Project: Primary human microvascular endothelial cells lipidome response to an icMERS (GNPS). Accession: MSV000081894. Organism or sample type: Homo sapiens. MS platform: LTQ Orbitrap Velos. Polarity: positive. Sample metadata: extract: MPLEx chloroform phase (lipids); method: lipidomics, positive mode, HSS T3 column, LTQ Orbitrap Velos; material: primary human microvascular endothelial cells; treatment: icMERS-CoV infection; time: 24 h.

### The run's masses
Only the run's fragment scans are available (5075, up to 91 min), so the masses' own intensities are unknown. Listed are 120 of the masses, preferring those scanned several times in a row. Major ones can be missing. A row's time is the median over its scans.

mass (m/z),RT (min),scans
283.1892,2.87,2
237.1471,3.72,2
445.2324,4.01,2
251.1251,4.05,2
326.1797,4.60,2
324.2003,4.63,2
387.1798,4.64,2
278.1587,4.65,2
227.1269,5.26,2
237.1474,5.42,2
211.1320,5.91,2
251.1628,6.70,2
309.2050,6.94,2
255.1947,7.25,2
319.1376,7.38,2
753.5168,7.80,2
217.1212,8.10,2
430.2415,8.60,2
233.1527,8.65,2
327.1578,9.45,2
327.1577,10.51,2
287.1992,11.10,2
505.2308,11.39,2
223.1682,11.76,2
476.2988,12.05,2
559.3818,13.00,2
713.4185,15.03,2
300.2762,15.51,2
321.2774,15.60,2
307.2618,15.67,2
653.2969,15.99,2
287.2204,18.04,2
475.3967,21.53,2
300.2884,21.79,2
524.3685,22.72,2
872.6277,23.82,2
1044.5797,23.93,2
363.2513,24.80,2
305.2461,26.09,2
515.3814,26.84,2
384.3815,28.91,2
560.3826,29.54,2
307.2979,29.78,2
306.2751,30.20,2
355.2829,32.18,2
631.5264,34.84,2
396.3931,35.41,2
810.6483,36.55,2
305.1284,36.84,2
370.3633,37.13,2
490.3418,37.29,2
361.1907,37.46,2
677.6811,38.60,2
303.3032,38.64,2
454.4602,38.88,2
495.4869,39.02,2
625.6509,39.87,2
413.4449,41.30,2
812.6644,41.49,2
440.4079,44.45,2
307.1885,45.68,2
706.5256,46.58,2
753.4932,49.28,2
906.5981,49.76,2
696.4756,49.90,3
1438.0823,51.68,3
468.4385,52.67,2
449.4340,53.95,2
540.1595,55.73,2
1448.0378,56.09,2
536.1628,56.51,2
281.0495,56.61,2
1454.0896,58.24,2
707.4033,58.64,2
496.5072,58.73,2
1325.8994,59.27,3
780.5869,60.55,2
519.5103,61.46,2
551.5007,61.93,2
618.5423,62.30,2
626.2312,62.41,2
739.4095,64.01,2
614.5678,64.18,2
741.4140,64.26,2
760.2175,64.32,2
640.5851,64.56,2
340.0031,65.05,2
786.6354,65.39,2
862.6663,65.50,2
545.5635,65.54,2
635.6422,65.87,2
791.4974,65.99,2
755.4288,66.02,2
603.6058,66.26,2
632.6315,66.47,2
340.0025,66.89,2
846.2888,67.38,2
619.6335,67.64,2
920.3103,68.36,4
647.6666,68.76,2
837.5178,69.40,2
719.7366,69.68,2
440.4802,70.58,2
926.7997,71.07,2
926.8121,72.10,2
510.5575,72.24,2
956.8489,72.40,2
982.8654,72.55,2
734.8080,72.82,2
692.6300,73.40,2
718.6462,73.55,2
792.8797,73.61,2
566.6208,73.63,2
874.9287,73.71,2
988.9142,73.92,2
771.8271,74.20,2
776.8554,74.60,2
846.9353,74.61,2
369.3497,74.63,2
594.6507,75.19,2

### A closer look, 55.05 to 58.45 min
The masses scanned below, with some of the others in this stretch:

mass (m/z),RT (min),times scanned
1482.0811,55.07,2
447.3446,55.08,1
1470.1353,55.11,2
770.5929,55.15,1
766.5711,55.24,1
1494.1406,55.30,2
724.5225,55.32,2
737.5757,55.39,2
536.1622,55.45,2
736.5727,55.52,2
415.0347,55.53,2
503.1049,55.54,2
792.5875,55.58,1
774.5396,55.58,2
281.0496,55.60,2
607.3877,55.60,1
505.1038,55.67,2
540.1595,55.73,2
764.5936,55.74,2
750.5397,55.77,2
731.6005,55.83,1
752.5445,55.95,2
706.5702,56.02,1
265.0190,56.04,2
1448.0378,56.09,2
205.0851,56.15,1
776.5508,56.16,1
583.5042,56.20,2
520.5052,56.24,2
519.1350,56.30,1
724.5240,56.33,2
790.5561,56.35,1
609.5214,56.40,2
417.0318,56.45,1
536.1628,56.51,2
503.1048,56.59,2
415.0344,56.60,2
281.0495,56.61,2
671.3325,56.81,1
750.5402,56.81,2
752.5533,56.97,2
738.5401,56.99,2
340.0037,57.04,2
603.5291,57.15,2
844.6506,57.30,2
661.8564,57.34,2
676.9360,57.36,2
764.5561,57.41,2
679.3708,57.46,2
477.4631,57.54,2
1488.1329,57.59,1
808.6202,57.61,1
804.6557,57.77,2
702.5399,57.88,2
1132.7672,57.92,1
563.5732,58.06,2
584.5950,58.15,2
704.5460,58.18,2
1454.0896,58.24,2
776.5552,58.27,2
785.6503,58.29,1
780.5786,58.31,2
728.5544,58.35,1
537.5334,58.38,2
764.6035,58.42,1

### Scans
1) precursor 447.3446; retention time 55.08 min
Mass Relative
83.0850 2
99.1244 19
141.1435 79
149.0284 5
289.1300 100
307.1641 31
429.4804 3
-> Best ion formula, uncertain: C28H47O4+. Much of the strong signal is not assigned to this ion.

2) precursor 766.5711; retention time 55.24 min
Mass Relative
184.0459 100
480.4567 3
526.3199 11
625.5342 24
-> Best ion formula, uncertain: C44H81NO7P+.

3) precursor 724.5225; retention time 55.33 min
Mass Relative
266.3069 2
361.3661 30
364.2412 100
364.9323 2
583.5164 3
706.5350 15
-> Best ion formula, uncertain: C41H75NO7P+. This scan alone may not settle the call.

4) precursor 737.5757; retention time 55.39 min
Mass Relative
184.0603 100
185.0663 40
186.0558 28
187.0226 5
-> Best ion formula, uncertain: C39H82N2O8P+. This scan alone may not settle the call.
Fragment ions: 184.0603 C8H10NO4+

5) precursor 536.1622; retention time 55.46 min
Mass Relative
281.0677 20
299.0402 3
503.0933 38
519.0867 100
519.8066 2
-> Reads as siloxane background ion. This scan alone may not settle the call.

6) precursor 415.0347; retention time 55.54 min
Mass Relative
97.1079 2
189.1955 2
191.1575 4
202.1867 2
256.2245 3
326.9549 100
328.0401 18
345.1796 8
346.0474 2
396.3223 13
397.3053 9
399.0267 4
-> Reads as inorganic or metal-containing ion. This scan alone may not settle the call.

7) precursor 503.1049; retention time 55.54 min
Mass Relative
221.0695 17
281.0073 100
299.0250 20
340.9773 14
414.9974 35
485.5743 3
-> Reads as siloxane background ion. This scan alone may not settle the call.

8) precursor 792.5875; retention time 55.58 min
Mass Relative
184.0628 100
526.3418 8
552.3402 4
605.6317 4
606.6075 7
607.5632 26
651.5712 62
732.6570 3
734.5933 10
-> Best ion formula, uncertain: C46H83NO7P+. This scan alone may not settle the call. Much of the strong signal is not assigned to this ion.

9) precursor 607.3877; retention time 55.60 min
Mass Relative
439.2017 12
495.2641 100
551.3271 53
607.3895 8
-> C38H56O4P+; most likely C38H55O4P as [M+H]+. No structure assigned.
Possible structures for C38H55O4P [M+H]+ (probability): 16% CC(C)(C)c1ccc(OP(=O)(Oc2ccc(C(C)(C)C)cc2C(C)(C)C)Oc2ccc(C(C)(C)C)cc2C(C)(C)C)cc1 (in silico); 4% (2-tert-butylphenyl) bis(2,4-ditert-butylphenyl) phosphate, CC(C)(C)c1ccc(OP(=O)(Oc2ccccc2C(C)(C)C)Oc2ccc(C(C)(C)C)cc2C(C)(C)C)c(C(C)(C)C)c1; 80% something else
Fragment ions: 607.3895 precursor; 551.3271 C34H48O4P+ loss of C4H8; 495.2641 C30H40O4P+; 439.2017 C26H32O4P+

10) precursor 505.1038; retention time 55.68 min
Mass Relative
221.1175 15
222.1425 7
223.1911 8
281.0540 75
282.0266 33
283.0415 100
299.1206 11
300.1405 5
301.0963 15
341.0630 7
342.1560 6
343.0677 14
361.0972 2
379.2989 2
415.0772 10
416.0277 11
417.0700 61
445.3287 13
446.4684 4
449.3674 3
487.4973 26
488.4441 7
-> Reads as siloxane background ion. This scan alone may not settle the call.

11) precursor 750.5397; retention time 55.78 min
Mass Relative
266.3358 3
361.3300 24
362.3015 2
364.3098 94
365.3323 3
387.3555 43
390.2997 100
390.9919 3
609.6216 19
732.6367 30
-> Composition C43H77NO7P+; not identified further. This scan alone may not settle the call.
Fragment ions: 390.2997 C24H40NO3+; 361.3300 C21H45O4+

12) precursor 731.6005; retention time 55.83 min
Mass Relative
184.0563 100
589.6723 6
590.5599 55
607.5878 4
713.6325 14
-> Best ion formula, uncertain: C41H84N2O6P+. This scan alone may not settle the call. Much of the strong signal is not assigned to this ion.

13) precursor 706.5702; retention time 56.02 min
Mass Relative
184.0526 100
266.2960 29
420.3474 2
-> Best ion formula, uncertain: C39H81NO7P+. This scan alone may not settle the call.

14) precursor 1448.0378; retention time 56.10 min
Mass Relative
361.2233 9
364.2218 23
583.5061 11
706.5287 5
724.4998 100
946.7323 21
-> Best ion formula, uncertain: C82H149N2O14P2+. Another ion of the same compound would help confirm this. Much of the strong signal is not assigned to this ion.

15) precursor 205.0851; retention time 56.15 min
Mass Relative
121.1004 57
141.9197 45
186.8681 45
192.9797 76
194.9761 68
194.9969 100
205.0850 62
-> Best ion formula, uncertain: C12H13O3+. This scan alone may not settle the call.

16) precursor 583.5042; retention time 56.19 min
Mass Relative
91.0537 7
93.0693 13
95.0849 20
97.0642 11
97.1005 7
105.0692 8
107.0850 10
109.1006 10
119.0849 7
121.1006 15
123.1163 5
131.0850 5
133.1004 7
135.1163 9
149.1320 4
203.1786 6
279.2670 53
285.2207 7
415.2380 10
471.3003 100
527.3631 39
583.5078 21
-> By mass alone: 135.1163 C10H15+, 133.1004 C10H13+, 121.1006 C9H13+, 119.0849 C9H11+, 109.1006 C8H13+, 107.0850 C8H11+, 105.0692 C8H9+, 97.1005 C7H13+, 97.0642 C6H9O+, 95.0849 C7H11+, 93.0693 C7H9+, 91.0537 C7H7+.

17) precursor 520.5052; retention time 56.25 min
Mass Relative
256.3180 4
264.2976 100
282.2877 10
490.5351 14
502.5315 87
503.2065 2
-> Composition C34H66NO2+; not identified further. This scan alone may not settle the call. Much of the strong signal is not assigned to this ion.

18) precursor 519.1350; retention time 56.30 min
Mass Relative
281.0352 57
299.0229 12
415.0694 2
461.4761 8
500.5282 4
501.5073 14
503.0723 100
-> Reads as siloxane background ion. This scan alone may not settle the call.

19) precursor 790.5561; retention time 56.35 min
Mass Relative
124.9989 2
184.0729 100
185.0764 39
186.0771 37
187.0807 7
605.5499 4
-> C42H81NO10P+; most likely C42H80NO10P as [M+H]+. No structure assigned. Likely class: Glycerophospholipids. This scan alone may not settle the call.
Fragment ions: 605.5499 C39H73O4+; 184.0729 C5H15NO4P+

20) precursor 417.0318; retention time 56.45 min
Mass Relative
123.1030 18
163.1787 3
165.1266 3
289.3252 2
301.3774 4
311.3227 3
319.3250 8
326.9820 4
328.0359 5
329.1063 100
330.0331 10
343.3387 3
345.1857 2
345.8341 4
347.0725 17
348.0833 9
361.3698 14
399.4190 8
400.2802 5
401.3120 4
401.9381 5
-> Reads as inorganic or metal-containing ion. This scan alone may not settle the call.

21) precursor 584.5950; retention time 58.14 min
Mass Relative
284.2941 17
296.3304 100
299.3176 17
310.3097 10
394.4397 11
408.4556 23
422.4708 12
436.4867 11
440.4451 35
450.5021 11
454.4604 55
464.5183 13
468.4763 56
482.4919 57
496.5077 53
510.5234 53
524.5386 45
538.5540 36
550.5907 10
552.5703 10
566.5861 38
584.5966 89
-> Best ion formula, uncertain: C37H78NO3+.
Fragment ions: 584.5966 precursor; 566.5861 C37H76NO2+ loss of H2O; 552.5703 C36H74NO2+ loss of CH4O; 538.5540 C35H72NO2+ loss of C2H6O; 524.5386 C34H70NO2+ loss of C3H8O; 510.5234 C33H68NO2+ loss of C4H10O; 496.5077 C32H66NO2+ loss of C5H12O; 482.4919 C31H64NO2+; 468.4763 C30H62NO2+; 464.5183 C32H66N+; 454.4604 C29H60NO2+; 450.5021 C31H64N+; 440.4451 C28H58NO2+; 436.4867 C30H62N+; 422.4708 C29H60N+; 408.4556 C28H58N+; 394.4397 C27H56N+; 310.3097 C20H40NO+; 296.3304 C20H42N+; 284.2941 C18H38NO+

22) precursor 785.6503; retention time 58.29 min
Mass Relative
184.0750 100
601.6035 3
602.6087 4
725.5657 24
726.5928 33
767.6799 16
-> C45H90N2O6P+; most likely C45H89N2O6P as [M+H]+. No structure assigned. Likely class: Sphingolipids.
Fragment ions: 184.0750 C12H10NO+

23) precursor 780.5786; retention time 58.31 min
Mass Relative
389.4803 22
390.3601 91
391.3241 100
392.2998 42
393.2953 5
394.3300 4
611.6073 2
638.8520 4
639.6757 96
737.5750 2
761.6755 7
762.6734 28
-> Best ion formula, uncertain: C45H81NO7P+. What was isolated is the M+2 isotope of that ion.

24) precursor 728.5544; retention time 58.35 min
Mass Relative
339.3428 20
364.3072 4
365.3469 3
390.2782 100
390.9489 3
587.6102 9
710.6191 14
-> Likely the lipid PE 36:1 (C41H80NO8P, [M+H-H2O]+).
Fragment ions: 390.2782 C27H36NO+

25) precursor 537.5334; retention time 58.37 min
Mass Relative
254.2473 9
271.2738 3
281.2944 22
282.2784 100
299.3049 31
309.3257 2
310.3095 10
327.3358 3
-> [M+H]+ of C34H68N2O2; a weak lead is N-[2-(hexadecanoylamino)ethyl]hexadecanamide, CCCCCCCCCCCCCCCC(=O)NCCNC(=O)CCCCCCCCCCCCCCC or something close to it.
Fragment ions: 310.3095 C20H40NO+; 299.3049 C18H39N2O+; 282.2784 C18H36NO+; 281.2944 C18H37N2+; 254.2473 C16H32NO+

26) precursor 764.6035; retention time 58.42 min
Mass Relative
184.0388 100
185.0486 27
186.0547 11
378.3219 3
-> Best ion formula, uncertain: C45H82NO8+.
Fragment ions: 184.0388 C11H6NO2+

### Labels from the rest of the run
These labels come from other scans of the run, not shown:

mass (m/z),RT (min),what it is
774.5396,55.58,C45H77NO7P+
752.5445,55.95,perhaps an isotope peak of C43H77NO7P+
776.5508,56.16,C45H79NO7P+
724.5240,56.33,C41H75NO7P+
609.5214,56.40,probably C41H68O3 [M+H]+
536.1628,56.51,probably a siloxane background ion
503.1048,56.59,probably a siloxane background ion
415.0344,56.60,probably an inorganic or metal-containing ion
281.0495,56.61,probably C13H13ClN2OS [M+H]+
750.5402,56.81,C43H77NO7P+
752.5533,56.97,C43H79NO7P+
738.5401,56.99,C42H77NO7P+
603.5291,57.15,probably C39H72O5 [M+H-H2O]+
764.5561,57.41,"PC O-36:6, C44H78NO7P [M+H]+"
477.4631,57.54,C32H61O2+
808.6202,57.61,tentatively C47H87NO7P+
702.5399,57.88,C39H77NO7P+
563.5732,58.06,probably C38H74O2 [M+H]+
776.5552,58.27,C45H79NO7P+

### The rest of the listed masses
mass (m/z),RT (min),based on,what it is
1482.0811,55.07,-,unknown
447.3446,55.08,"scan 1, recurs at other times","tentatively C28H47O4+ (the spectrum may be mixed) (perhaps background, or a peak's tail)"
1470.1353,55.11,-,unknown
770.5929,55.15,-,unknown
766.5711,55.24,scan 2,tentatively C44H81NO7P+
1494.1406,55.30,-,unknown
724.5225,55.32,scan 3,tentatively C41H75NO7P+
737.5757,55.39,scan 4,tentatively C39H82N2O8P+
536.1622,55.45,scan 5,probably a siloxane background ion
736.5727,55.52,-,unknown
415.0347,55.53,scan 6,probably an inorganic or metal-containing ion
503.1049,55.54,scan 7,probably a siloxane background ion
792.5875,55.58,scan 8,tentatively C46H83NO7P+ (the spectrum may be mixed)
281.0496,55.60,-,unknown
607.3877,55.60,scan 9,probably C38H55O4P [M+H]+
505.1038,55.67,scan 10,probably a siloxane background ion
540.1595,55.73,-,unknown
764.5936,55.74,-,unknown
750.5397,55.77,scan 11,probably C43H77NO7P+
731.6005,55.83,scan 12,tentatively C41H84N2O6P+ (the spectrum may be mixed)
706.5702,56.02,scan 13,tentatively C39H81NO7P+
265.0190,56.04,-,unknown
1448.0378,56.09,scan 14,tentatively C82H149N2O14P2+ (the spectrum may be mixed)
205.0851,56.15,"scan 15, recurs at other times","tentatively C12H13O3+ (perhaps background, or a peak's tail)"
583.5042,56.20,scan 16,unknown
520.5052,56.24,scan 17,probably C34H66NO2+ (the spectrum may be mixed)
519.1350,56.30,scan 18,probably a siloxane background ion
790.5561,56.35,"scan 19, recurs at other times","probably C42H80NO10P [M+H]+ (perhaps background, or a peak's tail)"
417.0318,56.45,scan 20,probably an inorganic or metal-containing ion
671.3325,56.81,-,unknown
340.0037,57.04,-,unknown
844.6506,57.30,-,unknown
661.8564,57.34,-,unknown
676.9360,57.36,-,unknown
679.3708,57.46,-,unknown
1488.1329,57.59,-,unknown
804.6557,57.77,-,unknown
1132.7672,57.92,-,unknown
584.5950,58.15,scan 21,tentatively C37H78NO3+
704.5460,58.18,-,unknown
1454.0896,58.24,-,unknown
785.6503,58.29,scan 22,probably C45H89N2O6P [M+H]+
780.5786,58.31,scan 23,perhaps an isotope peak of C45H81NO7P+
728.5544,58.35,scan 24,"likely PE 36:1, C41H80NO8P [M+H-H2O]+"
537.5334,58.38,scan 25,"tentatively N-[2-(hexadecanoylamino)ethyl]hexadecanamide or an isomer, C34H68N2O2 [M+H]+, usually a lab contaminant"
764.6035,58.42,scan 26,tentatively C45H82NO8+